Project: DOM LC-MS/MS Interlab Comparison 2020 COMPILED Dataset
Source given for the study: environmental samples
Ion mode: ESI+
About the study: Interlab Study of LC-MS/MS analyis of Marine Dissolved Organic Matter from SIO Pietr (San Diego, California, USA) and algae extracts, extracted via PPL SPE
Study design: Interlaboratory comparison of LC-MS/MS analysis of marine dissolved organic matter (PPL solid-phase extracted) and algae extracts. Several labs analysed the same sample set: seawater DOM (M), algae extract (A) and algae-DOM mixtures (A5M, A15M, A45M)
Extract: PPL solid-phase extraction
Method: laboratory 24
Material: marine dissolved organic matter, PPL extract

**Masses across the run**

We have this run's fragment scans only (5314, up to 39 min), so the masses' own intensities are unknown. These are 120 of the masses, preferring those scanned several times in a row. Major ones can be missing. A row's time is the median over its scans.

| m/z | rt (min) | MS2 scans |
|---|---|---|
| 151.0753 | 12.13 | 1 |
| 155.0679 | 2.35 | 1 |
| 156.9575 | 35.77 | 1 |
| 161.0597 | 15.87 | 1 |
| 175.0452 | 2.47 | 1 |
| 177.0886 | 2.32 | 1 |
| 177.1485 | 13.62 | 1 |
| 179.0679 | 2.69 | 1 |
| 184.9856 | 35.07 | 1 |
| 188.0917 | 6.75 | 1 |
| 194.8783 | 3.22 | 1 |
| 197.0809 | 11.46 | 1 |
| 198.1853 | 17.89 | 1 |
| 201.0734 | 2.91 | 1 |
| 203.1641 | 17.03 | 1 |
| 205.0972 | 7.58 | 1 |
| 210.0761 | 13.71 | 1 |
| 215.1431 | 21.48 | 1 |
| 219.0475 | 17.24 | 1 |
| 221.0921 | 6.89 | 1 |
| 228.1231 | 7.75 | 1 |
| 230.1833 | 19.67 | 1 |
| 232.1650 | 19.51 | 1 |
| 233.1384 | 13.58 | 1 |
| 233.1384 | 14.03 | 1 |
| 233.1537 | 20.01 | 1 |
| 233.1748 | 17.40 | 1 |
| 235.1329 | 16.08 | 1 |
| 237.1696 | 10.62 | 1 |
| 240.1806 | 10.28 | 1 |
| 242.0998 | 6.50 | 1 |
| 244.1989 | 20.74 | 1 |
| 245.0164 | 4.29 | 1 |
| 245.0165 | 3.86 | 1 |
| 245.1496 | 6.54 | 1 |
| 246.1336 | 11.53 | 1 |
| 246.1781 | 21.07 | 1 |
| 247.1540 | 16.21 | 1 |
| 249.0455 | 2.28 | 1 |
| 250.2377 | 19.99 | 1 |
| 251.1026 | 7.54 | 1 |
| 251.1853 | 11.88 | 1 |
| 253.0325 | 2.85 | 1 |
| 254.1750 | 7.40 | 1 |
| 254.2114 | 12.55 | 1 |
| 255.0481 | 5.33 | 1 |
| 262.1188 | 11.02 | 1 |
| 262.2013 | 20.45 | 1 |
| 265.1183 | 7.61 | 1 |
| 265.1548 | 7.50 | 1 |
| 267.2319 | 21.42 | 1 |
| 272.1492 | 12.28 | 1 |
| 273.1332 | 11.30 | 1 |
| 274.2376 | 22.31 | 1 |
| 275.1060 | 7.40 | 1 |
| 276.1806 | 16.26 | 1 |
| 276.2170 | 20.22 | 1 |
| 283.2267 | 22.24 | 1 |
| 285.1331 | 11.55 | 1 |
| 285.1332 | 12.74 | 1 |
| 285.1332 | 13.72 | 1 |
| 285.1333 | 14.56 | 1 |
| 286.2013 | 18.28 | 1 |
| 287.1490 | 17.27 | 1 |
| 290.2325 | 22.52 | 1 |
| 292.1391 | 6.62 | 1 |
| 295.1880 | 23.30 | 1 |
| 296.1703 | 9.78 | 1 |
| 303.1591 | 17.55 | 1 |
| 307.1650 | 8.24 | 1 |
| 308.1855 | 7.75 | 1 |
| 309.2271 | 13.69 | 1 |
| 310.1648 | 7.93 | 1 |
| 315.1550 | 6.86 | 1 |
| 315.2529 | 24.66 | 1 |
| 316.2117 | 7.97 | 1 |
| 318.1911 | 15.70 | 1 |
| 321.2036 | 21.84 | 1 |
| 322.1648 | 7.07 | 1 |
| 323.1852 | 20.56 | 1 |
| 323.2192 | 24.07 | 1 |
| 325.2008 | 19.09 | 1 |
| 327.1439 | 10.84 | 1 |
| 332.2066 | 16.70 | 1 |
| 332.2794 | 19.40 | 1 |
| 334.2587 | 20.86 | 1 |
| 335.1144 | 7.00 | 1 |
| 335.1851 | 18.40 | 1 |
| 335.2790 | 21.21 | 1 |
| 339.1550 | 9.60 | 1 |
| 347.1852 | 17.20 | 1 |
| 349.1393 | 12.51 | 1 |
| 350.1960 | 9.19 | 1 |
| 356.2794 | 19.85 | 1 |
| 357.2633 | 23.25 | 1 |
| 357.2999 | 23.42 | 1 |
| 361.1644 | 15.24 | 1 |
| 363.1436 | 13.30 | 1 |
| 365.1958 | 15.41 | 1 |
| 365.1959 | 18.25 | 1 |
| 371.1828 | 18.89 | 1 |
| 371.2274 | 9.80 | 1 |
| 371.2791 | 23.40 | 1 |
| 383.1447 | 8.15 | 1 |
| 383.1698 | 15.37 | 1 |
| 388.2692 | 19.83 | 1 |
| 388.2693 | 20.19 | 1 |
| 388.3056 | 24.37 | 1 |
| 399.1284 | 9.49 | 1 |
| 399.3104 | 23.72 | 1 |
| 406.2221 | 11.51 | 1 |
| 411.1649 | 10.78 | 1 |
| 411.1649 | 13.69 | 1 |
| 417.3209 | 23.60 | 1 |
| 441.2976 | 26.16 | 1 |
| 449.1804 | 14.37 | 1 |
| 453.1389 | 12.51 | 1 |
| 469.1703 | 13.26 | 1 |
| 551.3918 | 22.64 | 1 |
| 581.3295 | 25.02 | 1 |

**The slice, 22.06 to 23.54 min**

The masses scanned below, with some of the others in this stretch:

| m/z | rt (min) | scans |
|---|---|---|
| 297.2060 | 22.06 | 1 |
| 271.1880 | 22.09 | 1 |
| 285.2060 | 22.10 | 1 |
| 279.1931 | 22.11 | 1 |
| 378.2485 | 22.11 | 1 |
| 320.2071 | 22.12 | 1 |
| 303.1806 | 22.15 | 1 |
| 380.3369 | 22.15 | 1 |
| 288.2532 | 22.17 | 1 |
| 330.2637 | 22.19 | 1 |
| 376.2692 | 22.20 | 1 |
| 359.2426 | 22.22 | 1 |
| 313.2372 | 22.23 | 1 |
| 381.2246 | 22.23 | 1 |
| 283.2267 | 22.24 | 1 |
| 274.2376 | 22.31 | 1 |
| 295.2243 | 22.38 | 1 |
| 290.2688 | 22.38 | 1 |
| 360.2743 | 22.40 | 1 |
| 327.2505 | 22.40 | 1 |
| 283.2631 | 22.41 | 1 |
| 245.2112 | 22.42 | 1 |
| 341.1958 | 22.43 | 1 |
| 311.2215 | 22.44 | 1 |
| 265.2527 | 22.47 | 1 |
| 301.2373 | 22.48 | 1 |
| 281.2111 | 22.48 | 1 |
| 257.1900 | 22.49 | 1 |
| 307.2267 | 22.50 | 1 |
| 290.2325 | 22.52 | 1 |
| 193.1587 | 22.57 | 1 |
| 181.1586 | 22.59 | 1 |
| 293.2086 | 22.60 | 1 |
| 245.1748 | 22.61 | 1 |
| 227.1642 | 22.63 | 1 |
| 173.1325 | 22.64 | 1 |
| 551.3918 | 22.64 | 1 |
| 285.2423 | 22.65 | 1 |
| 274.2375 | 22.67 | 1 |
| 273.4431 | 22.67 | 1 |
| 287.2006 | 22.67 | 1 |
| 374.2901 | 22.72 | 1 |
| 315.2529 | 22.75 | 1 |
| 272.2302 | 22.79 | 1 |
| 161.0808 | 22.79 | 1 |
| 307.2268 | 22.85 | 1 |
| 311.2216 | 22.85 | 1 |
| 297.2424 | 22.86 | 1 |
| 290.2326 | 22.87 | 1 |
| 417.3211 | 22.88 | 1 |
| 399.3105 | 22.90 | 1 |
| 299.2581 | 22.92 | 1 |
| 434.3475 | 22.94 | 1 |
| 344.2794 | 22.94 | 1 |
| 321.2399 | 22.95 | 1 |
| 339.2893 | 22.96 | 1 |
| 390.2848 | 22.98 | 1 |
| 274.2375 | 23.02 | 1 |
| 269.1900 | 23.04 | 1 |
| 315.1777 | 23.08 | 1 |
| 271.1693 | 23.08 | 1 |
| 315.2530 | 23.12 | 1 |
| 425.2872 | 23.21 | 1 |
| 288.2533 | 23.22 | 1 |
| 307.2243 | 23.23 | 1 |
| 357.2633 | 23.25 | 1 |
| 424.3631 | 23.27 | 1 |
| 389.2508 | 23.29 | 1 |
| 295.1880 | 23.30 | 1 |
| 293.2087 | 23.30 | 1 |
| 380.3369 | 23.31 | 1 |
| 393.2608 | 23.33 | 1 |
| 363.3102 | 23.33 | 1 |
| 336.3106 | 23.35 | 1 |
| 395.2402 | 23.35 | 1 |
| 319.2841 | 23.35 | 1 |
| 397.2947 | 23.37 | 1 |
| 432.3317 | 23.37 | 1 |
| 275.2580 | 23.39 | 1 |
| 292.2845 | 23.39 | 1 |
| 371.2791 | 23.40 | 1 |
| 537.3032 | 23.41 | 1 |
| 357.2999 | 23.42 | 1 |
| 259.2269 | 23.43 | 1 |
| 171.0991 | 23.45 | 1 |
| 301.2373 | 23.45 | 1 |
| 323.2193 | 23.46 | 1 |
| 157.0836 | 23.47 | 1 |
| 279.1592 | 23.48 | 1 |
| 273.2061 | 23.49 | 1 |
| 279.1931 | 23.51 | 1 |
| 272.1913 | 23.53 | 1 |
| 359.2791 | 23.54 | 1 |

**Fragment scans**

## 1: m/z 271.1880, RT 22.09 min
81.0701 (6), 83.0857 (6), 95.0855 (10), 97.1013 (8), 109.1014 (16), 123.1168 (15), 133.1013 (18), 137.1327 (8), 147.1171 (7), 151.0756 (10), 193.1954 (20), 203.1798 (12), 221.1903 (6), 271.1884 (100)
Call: No annotation.

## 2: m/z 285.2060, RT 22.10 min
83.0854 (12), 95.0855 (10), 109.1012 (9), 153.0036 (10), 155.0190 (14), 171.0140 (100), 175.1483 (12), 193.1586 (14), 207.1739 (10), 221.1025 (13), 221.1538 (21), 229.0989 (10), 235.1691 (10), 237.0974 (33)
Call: C16H29O4+; most likely C16H28O4 as [M+H]+. No structure assigned. Some main peaks are unassigned, so the spectrum may be mixed.

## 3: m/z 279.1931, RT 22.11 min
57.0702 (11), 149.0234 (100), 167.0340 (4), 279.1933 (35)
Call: Composition C15H28NaO3+; not identified further. Another ion of the same compound would help confirm this.

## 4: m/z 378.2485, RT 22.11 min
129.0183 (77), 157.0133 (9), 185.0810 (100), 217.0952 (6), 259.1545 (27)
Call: [M+NH4]+ of C18H32O7, probably Tributyl citrate, CCCCOC(=O)CC(O)(CC(=O)OCCCC)C(=O)OCCCC. Estimated probability 0.71. Class: Carboxylic acids and derivatives.
Peak assignments:
259.1545 C13H23O5+
185.0810 C9H13O4+
157.0133 C6H5O5+
129.0183 C5H5O4+
Ranked candidates for C18H32O7 [M+NH4]+:
71% Tributyl citrate, CCCCOC(=O)CC(O)(CC(=O)OCCCC)C(=O)OCCCC
5% tris(2-methylpropyl) 2-hydroxypropane-1,2,3-tricarboxylate, CC(C)COC(=O)CC(O)(CC(=O)OCC(C)C)C(=O)OCC(C)C
3% dibutyl 2-(1-butylperoxyethenyl)-2-hydroxybutanedioate, C=C(OOCCCC)C(O)(CC(=O)OCCCC)C(=O)OCCCC
21% other

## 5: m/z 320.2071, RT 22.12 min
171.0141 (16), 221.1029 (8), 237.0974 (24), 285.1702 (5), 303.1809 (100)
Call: Formula candidates: C15H30NO6+, score 0.76. Under C15H30NO6+: fragment formulas: 303.1809 C15H27O6+, 285.1702 C15H25O5+, 221.1029 C9H17O6+. Neutral losses: NH3 to 303.1809.

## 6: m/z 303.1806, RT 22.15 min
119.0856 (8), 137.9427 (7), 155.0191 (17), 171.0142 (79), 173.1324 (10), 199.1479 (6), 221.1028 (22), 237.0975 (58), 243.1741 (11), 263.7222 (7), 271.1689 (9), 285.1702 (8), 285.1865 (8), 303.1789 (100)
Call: Neutral losses: H2O to 285.1702.

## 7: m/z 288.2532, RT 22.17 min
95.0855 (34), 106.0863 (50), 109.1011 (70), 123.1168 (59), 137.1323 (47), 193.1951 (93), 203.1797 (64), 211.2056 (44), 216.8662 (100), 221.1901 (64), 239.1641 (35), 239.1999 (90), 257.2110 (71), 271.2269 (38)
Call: Composition C16H34NO3+; not identified further. Estimated probability 1.00.
Peak assignments:
271.2269 C16H31O3+
257.2110 C15H29O3+
239.1999 C15H27O2+
221.1901 C15H25O+
211.2056 C14H27O+
203.1797 C15H23+
193.1951 C14H25+
137.1323 C10H17+
123.1168 C9H15+
109.1011 C8H13+
95.0855 C7H11+

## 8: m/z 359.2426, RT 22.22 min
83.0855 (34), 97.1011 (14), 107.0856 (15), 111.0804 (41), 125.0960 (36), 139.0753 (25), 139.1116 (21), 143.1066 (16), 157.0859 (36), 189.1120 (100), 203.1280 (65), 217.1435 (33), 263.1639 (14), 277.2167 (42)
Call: C19H35O6+; most likely C19H34O6 as [M+H]+. No structure assigned. Estimated probability 0.99. Class: Fatty Acyls.
Peak assignments:
277.2167 C18H29O2+
263.1639 C16H23O3+
217.1435 C11H21O4+
203.1280 C10H19O4+
189.1120 C9H17O4+
157.0859 C8H13O3+
143.1066 C8H15O2+
139.1116 C9H15O+
139.0753 C8H11O2+
125.0960 C8H13O+
111.0804 C7H11O+
107.0856 C8H11+
97.1011 C7H13+
83.0855 C6H11+

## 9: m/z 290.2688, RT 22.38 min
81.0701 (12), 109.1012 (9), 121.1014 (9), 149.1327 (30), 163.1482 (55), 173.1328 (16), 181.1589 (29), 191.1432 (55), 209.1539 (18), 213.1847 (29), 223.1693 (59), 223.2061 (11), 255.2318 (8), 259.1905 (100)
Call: Composition C16H36NO3+; not identified further. Another ion of the same compound would help confirm this. Some main peaks are unassigned, so the spectrum may be mixed.

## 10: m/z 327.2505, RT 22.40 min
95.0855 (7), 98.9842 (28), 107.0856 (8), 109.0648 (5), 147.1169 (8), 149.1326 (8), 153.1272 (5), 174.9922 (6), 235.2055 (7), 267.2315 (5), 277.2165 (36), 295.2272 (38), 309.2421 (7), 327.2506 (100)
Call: Composition C17H36NaO4+; not identified further. Another ion of the same compound would help confirm this.

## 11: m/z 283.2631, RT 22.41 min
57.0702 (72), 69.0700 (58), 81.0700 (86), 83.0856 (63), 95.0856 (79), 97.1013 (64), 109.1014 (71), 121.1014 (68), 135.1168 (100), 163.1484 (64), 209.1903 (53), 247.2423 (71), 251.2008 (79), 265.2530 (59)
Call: C18H35O2+; most likely C18H34O2 as [M+H]+. No structure assigned. Estimated probability 0.84.
Peak assignments:
265.2530 C18H33O+
247.2423 C18H31+
209.1903 C14H25O+
135.1168 C10H15+
121.1014 C9H13+
109.1014 C8H13+
97.1013 C7H13+
95.0856 C7H11+
83.0856 C6H11+
81.0700 C6H9+
69.0700 C5H9+
57.0702 C4H9+

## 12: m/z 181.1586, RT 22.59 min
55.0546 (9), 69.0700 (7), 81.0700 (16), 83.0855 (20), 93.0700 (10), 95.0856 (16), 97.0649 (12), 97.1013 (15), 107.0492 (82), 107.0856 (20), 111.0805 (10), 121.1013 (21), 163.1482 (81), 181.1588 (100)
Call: Composition C12H21O+; not identified further. Estimated probability 1.00.
Peak assignments:
181.1588 precursor
163.1482 C12H19+
121.1013 C9H13+
111.0805 C7H11O+
107.0856 C8H11+
97.1013 C7H13+
97.0649 C6H9O+
95.0856 C7H11+
93.0700 C7H9+
83.0855 C6H11+
81.0700 C6H9+
69.0700 C5H9+
55.0546 C4H7+

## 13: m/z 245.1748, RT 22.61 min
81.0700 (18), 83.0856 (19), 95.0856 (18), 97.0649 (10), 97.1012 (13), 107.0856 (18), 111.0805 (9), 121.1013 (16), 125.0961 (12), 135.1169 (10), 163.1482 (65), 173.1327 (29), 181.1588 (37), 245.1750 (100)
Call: [M+H]+, C13H24O4, O=C(O)CCCCCCCCCCCC(=O)O, Brassylic acid [level 2] Shorthand FA 13:1;O2. Branching and double-bond position are not determined by this spectrum. (Fatty Acyls).
Peak assignments:
245.1750 precursor
181.1588 C12H21O+
173.1327 C13H17+
163.1482 C12H19+
135.1169 C10H15+
125.0961 C8H13O+
121.1013 C9H13+
111.0805 C7H11O+
107.0856 C8H11+
97.1012 C7H13+
97.0649 C6H9O+
95.0856 C7H11+
83.0856 C6H11+
81.0700 C6H9+

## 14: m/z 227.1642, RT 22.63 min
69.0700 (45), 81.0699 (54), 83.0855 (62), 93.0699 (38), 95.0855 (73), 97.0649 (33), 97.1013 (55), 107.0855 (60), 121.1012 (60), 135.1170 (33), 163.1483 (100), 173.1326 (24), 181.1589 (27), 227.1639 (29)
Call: [M+H-H2O]+ of C13H24O4; a weak lead is Brassylic acid, O=C(O)CCCCCCCCCCCC(=O)O or something close to it. Estimated probability 0.64.
Peak assignments:
227.1639 precursor
181.1589 C12H21O+
173.1326 C13H17+
163.1483 C12H19+
135.1170 C10H15+
121.1012 C9H13+
107.0855 C8H11+
97.1013 C7H13+
97.0649 C6H9O+
95.0855 C7H11+
93.0699 C7H9+
83.0855 C6H11+
81.0699 C6H9+
69.0700 C5H9+

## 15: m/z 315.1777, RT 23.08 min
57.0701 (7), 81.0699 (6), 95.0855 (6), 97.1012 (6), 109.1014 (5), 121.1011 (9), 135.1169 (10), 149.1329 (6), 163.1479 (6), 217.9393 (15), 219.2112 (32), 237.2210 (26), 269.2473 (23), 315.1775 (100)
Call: Small ions: 163.1479 C12H19+, 149.1329 C11H17+, 135.1169 C10H15+, 121.1011 C9H13+, 109.1014 C8H13+, 97.1012 C7H13+, 95.0855 C7H11+, 81.0699 C6H9+, 57.0701 C4H9+.

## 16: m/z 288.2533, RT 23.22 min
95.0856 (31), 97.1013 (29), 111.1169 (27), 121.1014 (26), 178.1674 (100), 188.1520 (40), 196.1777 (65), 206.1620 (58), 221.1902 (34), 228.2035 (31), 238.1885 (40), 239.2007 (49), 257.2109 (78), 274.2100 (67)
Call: Composition C16H34NO3+; not identified further.

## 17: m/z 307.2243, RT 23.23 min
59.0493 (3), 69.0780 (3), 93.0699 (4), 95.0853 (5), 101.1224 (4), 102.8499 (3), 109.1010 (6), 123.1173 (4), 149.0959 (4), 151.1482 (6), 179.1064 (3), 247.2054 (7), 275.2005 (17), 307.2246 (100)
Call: Small ions: 151.1482 C11H19+, 123.1173 C9H15+, 109.1010 C8H13+, 95.0853 C7H11+, 93.0699 C7H9+, 59.0493 C3H7O+.

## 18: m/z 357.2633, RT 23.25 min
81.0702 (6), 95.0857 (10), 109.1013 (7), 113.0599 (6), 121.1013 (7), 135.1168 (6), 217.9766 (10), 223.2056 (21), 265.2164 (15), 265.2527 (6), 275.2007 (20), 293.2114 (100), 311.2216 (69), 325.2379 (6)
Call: C20H37O5+; most likely C20H36O5 as [M+H]+. No structure assigned. Estimated probability 0.85.
Peak assignments:
325.2379 C19H33O4+
311.2216 C18H31O4+
293.2114 C18H29O3+
275.2007 C18H27O2+
265.2527 C18H33O+
265.2164 C17H29O2+
223.2056 C15H27O+
135.1168 C10H15+
121.1013 C9H13+
113.0599 C6H9O2+
109.1013 C8H13+
95.0857 C7H11+
81.0702 C6H9+

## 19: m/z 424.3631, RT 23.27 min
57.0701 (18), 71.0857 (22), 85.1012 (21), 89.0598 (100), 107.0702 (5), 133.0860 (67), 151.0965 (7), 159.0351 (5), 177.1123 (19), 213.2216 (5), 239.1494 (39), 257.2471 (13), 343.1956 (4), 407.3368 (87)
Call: [M+NH4]+ of C22H46O6; probably Laureth-5, CCCCCCCCCCCCOCCOCCOCCOCCOCCO or a near isomer. Estimated probability 0.75. Class: Organooxygen compounds.
Peak assignments:
407.3368 C22H47O6+
239.1494 C10H23O6+
213.2216 C14H29O+
151.0965 C6H15O4+
107.0702 C4H11O3+
85.1012 C6H13+
71.0857 C5H11+
57.0701 C4H9+

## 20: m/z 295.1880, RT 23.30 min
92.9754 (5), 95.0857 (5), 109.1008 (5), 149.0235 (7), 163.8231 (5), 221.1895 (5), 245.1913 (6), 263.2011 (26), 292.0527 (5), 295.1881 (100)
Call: Tentative composition C15H28NaO4+. Another ion of the same compound would help confirm this.

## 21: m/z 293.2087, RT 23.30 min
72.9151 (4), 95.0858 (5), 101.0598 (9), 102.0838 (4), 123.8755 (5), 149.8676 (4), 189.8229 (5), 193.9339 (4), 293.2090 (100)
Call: Composition C16H30NaO3+; not identified further. Another ion of the same compound would help confirm this.

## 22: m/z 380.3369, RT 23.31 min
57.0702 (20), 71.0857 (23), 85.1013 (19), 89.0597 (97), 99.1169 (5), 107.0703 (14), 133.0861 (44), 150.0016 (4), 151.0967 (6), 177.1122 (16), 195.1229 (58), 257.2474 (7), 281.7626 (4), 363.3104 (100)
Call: [M+NH4]+ of C20H42O5; probably 3,6,9,12-Tetraoxatetracosan-1-ol, CCCCCCCCCCCCOCCOCCOCCOCCO or a near isomer. Estimated probability 0.81. Class: Organooxygen compounds.
Peak assignments:
363.3104 C20H43O5+
195.1229 C8H19O5+
151.0967 C6H15O4+
107.0703 C4H11O3+
99.1169 C7H15+
85.1013 C6H13+
71.0857 C5H11+
57.0702 C4H9+

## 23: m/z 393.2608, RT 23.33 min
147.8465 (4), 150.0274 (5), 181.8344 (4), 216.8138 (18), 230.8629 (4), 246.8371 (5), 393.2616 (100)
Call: Composition C21H38NaO5+; not identified further. Another ion of the same compound would help confirm this.

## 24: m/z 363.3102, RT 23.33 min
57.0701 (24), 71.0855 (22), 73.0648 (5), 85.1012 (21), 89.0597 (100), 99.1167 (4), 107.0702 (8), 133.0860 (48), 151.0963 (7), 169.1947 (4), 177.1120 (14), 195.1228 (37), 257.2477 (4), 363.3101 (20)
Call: Appears at about the same time as scan 22, and the two masses fit one molecule, C20H42O5, as [M+NH4]+ there and [M+H]+ here. [M+H]+ of 3,6,9,12-Tetraoxatetracosan-1-ol (C20H42O5); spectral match. CCCCCCCCCCCCOCCOCCOCCOCCO The spectrum does not place double bonds or branches.
Peak assignments:
363.3101 precursor
257.2477 C16H33O2+
195.1228 C8H19O5+
169.1947 C12H25+
151.0963 C6H15O4+
107.0702 C4H11O3+
99.1167 C7H15+
85.1012 C6H13+
73.0648 C4H9O+
71.0855 C5H11+
57.0701 C4H9+

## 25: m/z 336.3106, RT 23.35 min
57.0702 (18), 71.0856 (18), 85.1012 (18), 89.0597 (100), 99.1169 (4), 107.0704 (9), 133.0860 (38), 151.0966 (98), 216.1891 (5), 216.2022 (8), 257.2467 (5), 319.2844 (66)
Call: [M+NH4]+ of C18H38O4; a weak lead is Triethylene Glycol Monododecyl Ether, CCCCCCCCCCCCOCCOCCOCCO or something close to it. Estimated probability 0.58. Class: Organooxygen compounds.
Peak assignments:
319.2844 C18H39O4+
257.2467 C16H33O2+
151.0966 C6H15O4+
107.0704 C4H11O3+
99.1169 C7H15+
85.1012 C6H13+
71.0856 C5H11+
57.0702 C4H9+

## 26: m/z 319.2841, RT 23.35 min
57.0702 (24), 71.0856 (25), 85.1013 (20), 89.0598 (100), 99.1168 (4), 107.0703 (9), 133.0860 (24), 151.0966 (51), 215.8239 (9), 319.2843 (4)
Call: Elutes with scan 25, and together they fit one molecule, C18H38O4, as [M+NH4]+ there and [M+H]+ here. [M+H]+ of Triethylene Glycol Monododecyl Ether (C18H38O4); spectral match. CCCCCCCCCCCCOCCOCCOCCO Chain, branch and double-bond positions are not determined.
Peak assignments:
319.2843 precursor
151.0966 C6H15O4+
107.0703 C4H11O3+
99.1168 C7H15+
85.1013 C6H13+
71.0856 C5H11+
57.0702 C4H9+

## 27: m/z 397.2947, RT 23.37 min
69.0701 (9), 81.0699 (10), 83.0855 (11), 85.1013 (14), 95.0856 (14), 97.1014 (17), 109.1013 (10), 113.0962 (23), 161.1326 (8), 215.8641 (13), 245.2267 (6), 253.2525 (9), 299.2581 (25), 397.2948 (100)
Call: Composition C23H41O5+; not identified further. Estimated probability 0.96.
Peak assignments:
397.2948 precursor
299.2581 C18H35O3+
253.2525 C17H33O+
245.2267 C18H29+
161.1326 C12H17+
113.0962 C7H13O+
109.1013 C8H13+
97.1014 C7H13+
95.0856 C7H11+
85.1013 C6H13+
83.0855 C6H11+
81.0699 C6H9+
69.0701 C5H9+

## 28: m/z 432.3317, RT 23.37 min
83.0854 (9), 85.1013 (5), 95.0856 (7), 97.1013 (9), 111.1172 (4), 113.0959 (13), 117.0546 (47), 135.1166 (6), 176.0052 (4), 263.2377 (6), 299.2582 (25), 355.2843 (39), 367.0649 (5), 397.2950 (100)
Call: Tentative composition C23H46NO6+.
Peak assignments:
397.2950 C23H41O5+
355.2843 C21H39O4+
299.2582 C18H35O3+
135.1166 C10H15+
117.0546 C5H9O3+
113.0959 C7H13O+
111.1172 C8H15+
97.1013 C7H13+
95.0856 C7H11+
85.1013 C6H13+
83.0854 C6H11+

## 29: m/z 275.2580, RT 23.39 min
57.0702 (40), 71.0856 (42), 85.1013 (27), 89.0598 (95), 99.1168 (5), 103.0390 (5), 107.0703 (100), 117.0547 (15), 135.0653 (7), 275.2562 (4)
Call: [M+H]+ of C16H34O3; probably 2-(2-dodecoxyethoxy)ethanol, CCCCCCCCCCCCOCCOCCO or a near isomer. Estimated probability 0.75. Class: Organooxygen compounds.
Peak assignments:
275.2562 precursor
107.0703 C4H11O3+
99.1168 C7H15+
85.1013 C6H13+
71.0856 C5H11+
57.0702 C4H9+

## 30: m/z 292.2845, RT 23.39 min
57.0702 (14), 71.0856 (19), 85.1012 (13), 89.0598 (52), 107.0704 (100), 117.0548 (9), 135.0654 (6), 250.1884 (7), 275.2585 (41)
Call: Elutes with scan 29, and the two masses fit one molecule, C16H34O3, as [M+H]+ there and [M+NH4]+ here. [M+NH4]+ of C16H34O3; a weak lead is 2-(2-dodecoxyethoxy)ethanol, CCCCCCCCCCCCOCCOCCO or something close to it. Estimated probability 0.55. Class: Organooxygen compounds.
Peak assignments:
275.2585 C16H35O3+
107.0704 C4H11O3+
85.1012 C6H13+
71.0856 C5H11+
57.0702 C4H9+

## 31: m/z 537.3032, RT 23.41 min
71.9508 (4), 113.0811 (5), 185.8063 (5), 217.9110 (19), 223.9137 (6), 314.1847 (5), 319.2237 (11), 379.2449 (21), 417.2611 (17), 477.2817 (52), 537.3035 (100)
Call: C27H46NaO9+; most likely C27H46O9 as [M+Na]+. No structure assigned. Estimated probability 0.96.
Peak assignments:
537.3035 precursor
477.2817 C25H42NaO7+
417.2611 C23H38NaO5+
379.2449 C20H36NaO5+
319.2237 C18H32NaO3+

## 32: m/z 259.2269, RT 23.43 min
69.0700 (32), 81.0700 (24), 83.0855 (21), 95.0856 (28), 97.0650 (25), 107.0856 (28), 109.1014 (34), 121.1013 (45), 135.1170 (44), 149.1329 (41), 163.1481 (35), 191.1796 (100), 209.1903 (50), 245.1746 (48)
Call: C15H31O3+; most likely C15H30O3 as [M+H]+. No structure assigned. Estimated probability 0.98. Class: Fatty Acyls.
Peak assignments:
209.1903 C14H25O+
191.1796 C14H23+
163.1481 C12H19+
135.1170 C10H15+
121.1013 C9H13+
109.1014 C8H13+
107.0856 C8H11+
97.0650 C6H9O+
95.0856 C7H11+
83.0855 C6H11+
81.0700 C6H9+
69.0700 C5H9+

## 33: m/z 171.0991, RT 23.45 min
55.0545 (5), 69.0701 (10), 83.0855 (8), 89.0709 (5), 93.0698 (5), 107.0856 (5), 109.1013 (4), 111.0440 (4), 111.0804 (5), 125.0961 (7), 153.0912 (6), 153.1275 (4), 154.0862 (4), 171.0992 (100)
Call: Small ions: 111.0440 C6H7O2+.

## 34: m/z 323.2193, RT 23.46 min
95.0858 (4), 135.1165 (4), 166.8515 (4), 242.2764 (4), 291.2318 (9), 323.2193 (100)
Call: Composition C17H32NaO4+; not identified further. Another ion of the same compound would help confirm this.

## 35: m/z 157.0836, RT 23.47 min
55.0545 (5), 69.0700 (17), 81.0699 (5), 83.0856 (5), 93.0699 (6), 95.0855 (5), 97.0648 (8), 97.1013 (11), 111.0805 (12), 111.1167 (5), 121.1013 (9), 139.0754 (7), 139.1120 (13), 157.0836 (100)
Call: C6H14NaO3+; most likely C6H14O3 as [M+Na]+. No structure assigned.

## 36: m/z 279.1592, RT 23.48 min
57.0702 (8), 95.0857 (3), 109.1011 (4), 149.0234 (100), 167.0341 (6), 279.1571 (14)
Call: [M+H]+ of C16H22O4; a weak lead is MEHP, CCCCC(CC)COC(=O)c1ccccc1C(=O)O or something close to it. Estimated probability 0.65. Class: Benzene and substituted derivatives.
Peak assignments:
279.1571 precursor
167.0341 C8H7O4+
149.0234 C8H5O3+
57.0702 C4H9+
Ranked candidates for C16H22O4 [M+H]+:
32% MEHP, CCCCC(CC)COC(=O)c1ccccc1C(=O)O
4% Octyl hydrogen phthalate, CCCCCCCCOC(=O)c1ccccc1C(=O)O
64% other

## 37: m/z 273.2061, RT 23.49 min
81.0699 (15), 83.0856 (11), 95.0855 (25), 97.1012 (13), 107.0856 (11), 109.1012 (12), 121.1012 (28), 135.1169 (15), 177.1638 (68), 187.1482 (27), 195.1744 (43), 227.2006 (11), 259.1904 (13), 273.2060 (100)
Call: [M+H]+ of C15H28O4; a weak lead is 14-methoxy-14-oxotetradecanoic acid, COC(=O)CCCCCCCCCCCCC(=O)O or something close to it. Estimated probability 0.52. Class: Fatty Acyls.
Peak assignments:
273.2060 precursor
259.1904 C14H27O4+
227.2006 C14H27O2+
195.1744 C13H23O+
187.1482 C14H19+
177.1638 C13H21+
135.1169 C10H15+
121.1012 C9H13+
109.1012 C8H13+
107.0856 C8H11+
97.1012 C7H13+
95.0855 C7H11+
83.0856 C6H11+
81.0699 C6H9+
Ranked candidates for C15H28O4 [M+H]+:
32% 14-methoxy-14-oxotetradecanoic acid, COC(=O)CCCCCCCCCCCCC(=O)O
6% Pentadecanedioic acid, O=C(O)CCCCCCCCCCCCCC(=O)O
62% other

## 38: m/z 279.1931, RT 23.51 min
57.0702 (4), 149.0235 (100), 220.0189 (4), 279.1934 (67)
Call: Composition C15H28NaO3+; not identified further. Another ion of the same compound would help confirm this.

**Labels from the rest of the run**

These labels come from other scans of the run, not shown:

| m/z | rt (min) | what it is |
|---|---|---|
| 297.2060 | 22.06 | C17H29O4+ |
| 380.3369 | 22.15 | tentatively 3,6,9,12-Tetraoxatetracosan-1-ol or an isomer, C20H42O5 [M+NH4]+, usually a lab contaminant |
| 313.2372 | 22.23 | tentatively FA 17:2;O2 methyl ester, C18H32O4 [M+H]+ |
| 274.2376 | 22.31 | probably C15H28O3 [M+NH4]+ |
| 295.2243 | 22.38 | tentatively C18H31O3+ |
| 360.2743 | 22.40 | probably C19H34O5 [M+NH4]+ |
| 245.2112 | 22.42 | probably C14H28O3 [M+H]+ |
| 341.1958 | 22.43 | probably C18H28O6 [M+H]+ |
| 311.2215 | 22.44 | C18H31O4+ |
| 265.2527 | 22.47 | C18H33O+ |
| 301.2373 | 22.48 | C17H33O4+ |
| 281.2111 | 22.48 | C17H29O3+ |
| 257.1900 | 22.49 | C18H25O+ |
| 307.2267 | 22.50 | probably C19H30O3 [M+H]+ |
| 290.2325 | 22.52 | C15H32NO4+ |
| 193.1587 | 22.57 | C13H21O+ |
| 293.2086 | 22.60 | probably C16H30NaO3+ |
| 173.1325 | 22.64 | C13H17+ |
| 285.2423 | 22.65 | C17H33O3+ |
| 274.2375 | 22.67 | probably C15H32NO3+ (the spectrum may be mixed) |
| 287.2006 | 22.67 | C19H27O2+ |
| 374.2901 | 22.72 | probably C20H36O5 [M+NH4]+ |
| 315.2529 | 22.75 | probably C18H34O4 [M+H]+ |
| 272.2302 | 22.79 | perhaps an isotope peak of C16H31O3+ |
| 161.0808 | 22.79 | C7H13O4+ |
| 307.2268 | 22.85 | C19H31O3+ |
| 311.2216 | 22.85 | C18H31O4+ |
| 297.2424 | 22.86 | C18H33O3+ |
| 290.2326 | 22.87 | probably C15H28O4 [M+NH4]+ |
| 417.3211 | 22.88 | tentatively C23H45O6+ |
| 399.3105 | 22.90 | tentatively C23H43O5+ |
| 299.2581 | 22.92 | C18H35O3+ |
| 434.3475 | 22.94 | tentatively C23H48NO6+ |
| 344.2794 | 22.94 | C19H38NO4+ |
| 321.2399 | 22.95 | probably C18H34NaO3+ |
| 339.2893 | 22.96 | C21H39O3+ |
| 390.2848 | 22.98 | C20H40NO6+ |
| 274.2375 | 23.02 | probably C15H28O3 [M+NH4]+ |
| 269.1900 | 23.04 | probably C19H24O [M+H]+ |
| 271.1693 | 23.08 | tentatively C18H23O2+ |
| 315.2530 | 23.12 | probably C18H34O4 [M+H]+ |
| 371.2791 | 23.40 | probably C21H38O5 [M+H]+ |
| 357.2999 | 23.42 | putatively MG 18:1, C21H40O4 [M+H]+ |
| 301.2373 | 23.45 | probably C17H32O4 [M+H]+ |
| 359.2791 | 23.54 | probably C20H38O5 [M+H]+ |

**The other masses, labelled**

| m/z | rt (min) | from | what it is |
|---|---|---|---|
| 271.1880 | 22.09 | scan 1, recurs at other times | not assigned (perhaps background, or a peak's tail) |
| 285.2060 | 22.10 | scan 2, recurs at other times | probably C16H28O4 [M+H]+ (the spectrum may be mixed) (perhaps background, or a peak's tail) |
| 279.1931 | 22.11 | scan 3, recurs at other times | probably C15H28NaO3+ (perhaps background, or a peak's tail) |
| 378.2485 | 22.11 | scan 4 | likely Tributyl citrate, C18H32O7 [M+NH4]+, usually a lab contaminant |
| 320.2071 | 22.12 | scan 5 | not assigned |
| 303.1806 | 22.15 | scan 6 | not assigned |
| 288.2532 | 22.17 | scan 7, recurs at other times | C16H34NO3+ (perhaps background, or a peak's tail) |
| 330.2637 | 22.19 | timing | probably [M+NH4]+ of the molecule that gives 313.2372 (tentatively FA 17:2;O2 methyl ester) |
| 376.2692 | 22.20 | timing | probably [M+NH4]+ of the molecule that gives 359.2426 (C19H34O6) |
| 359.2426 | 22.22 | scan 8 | probably C19H34O6 [M+H]+ |
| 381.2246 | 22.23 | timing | probably [M+Na]+ of the molecule that gives 359.2426 (C19H34O6) |
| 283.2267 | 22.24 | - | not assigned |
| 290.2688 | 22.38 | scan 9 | probably C16H36NO3+ (the spectrum may be mixed) |
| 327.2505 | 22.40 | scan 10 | probably C17H36NaO4+ |
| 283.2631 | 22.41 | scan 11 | probably C18H34O2 [M+H]+ |
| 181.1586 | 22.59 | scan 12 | C12H21O+ |
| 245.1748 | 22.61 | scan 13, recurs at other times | putatively Brassylic acid or an isomer, C13H24O4 [M+H]+, usually a lab contaminant (perhaps background, or a peak's tail) |
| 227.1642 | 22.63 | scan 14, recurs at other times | tentatively Brassylic acid or an isomer, C13H24O4 [M+H-H2O]+, usually a lab contaminant (perhaps background, or a peak's tail) |
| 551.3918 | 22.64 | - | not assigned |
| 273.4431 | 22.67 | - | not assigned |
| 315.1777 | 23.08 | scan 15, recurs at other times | not assigned (perhaps background, or a peak's tail) |
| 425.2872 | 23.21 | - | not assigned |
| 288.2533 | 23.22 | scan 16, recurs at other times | probably C16H34NO3+ (perhaps background, or a peak's tail) |
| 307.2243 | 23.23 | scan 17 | not assigned |
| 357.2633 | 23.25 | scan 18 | probably C20H36O5 [M+H]+ |
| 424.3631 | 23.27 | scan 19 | likely Laureth-5 or an isomer, C22H46O6 [M+NH4]+, usually a lab contaminant |
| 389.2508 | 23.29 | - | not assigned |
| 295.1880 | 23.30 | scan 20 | tentatively C15H28NaO4+ |
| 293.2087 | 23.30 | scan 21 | probably C16H30NaO3+ |
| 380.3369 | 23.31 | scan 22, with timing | probably [M+NH4]+ of the molecule that gives 363.3102 (putatively 3,6,9,12-Tetraoxatetracosan-1-ol or an isomer), usually a lab contaminant |
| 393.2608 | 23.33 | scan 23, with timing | probably [M+Na]+ of the molecule that gives 371.2791 (C21H38O5) |
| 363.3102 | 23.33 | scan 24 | putatively 3,6,9,12-Tetraoxatetracosan-1-ol or an isomer, C20H42O5 [M+H]+, usually a lab contaminant |
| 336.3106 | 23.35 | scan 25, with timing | probably [M+NH4]+ of the molecule that gives 319.2841 (putatively Triethylene Glycol Monododecyl Ether or an isomer), usually a lab contaminant |
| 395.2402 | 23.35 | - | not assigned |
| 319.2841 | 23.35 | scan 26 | putatively Triethylene Glycol Monododecyl Ether or an isomer, C18H38O4 [M+H]+, usually a lab contaminant |
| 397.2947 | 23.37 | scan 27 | C23H41O5+ |
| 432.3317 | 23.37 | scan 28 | tentatively C23H46NO6+ |
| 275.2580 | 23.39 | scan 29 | likely 2-(2-dodecoxyethoxy)ethanol or an isomer, C16H34O3 [M+H]+, usually a lab contaminant |
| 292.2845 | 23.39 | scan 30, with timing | probably [M+NH4]+ of the molecule that gives 275.2580 (likely 2-(2-dodecoxyethoxy)ethanol or an isomer), usually a lab contaminant |
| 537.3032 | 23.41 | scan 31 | probably C27H46O9 [M+Na]+ |
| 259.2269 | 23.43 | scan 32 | probably C15H30O3 [M+H]+ |
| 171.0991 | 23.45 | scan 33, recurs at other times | not assigned (perhaps background, or a peak's tail) |
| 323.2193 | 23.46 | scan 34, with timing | probably [M+Na]+ of the molecule that gives 301.2373 (C17H32O4) |
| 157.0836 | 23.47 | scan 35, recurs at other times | probably C6H14O3 [M+Na]+ (perhaps background, or a peak's tail) |
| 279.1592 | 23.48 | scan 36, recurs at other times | tentatively MEHP or an isomer, C16H22O4 [M+H]+, usually a lab contaminant (perhaps background, or a peak's tail) |
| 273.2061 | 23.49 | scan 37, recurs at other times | tentatively 14-methoxy-14-oxotetradecanoic acid or an isomer, C15H28O4 [M+H]+ (perhaps background, or a peak's tail) |
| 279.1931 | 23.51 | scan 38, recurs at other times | probably C15H28NaO3+ (perhaps background, or a peak's tail) |
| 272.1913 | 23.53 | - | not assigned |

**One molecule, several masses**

- At 22.22 min, 3 masses probably come from one molecule, C19H34O6: 359.2426 [M+H]+, 381.2246 [M+Na]+ and 376.2692 [M+NH4]+.
- At 22.23 min, 2 masses probably come from one molecule, tentatively FA 17:2;O2 methyl ester (C18H32O4): 313.2372 [M+H]+ and 330.2637 [M+NH4]+.
- At 23.33 min, 2 masses probably come from one molecule, putatively 3,6,9,12-Tetraoxatetracosan-1-ol or an isomer (C20H42O5), usually a lab contaminant: 363.3102 [M+H]+ and 380.3369 [M+NH4]+.
- At 23.35 min, 2 masses probably come from one molecule, putatively Triethylene Glycol Monododecyl Ether or an isomer (C18H38O4), usually a lab contaminant: 319.2841 [M+H]+ and 336.3106 [M+NH4]+.
- At 23.39 min, 2 masses probably come from one molecule, likely 2-(2-dodecoxyethoxy)ethanol or an isomer (C16H34O3), usually a lab contaminant: 275.2580 [M+H]+ and 292.2845 [M+NH4]+.
- At 23.40 min, 2 masses probably come from one molecule, C21H38O5: 371.2791 [M+H]+ and 393.2608 [M+Na]+.
- At 23.45 min, 2 masses probably come from one molecule, C17H32O4: 301.2373 [M+H]+ and 323.2193 [M+Na]+.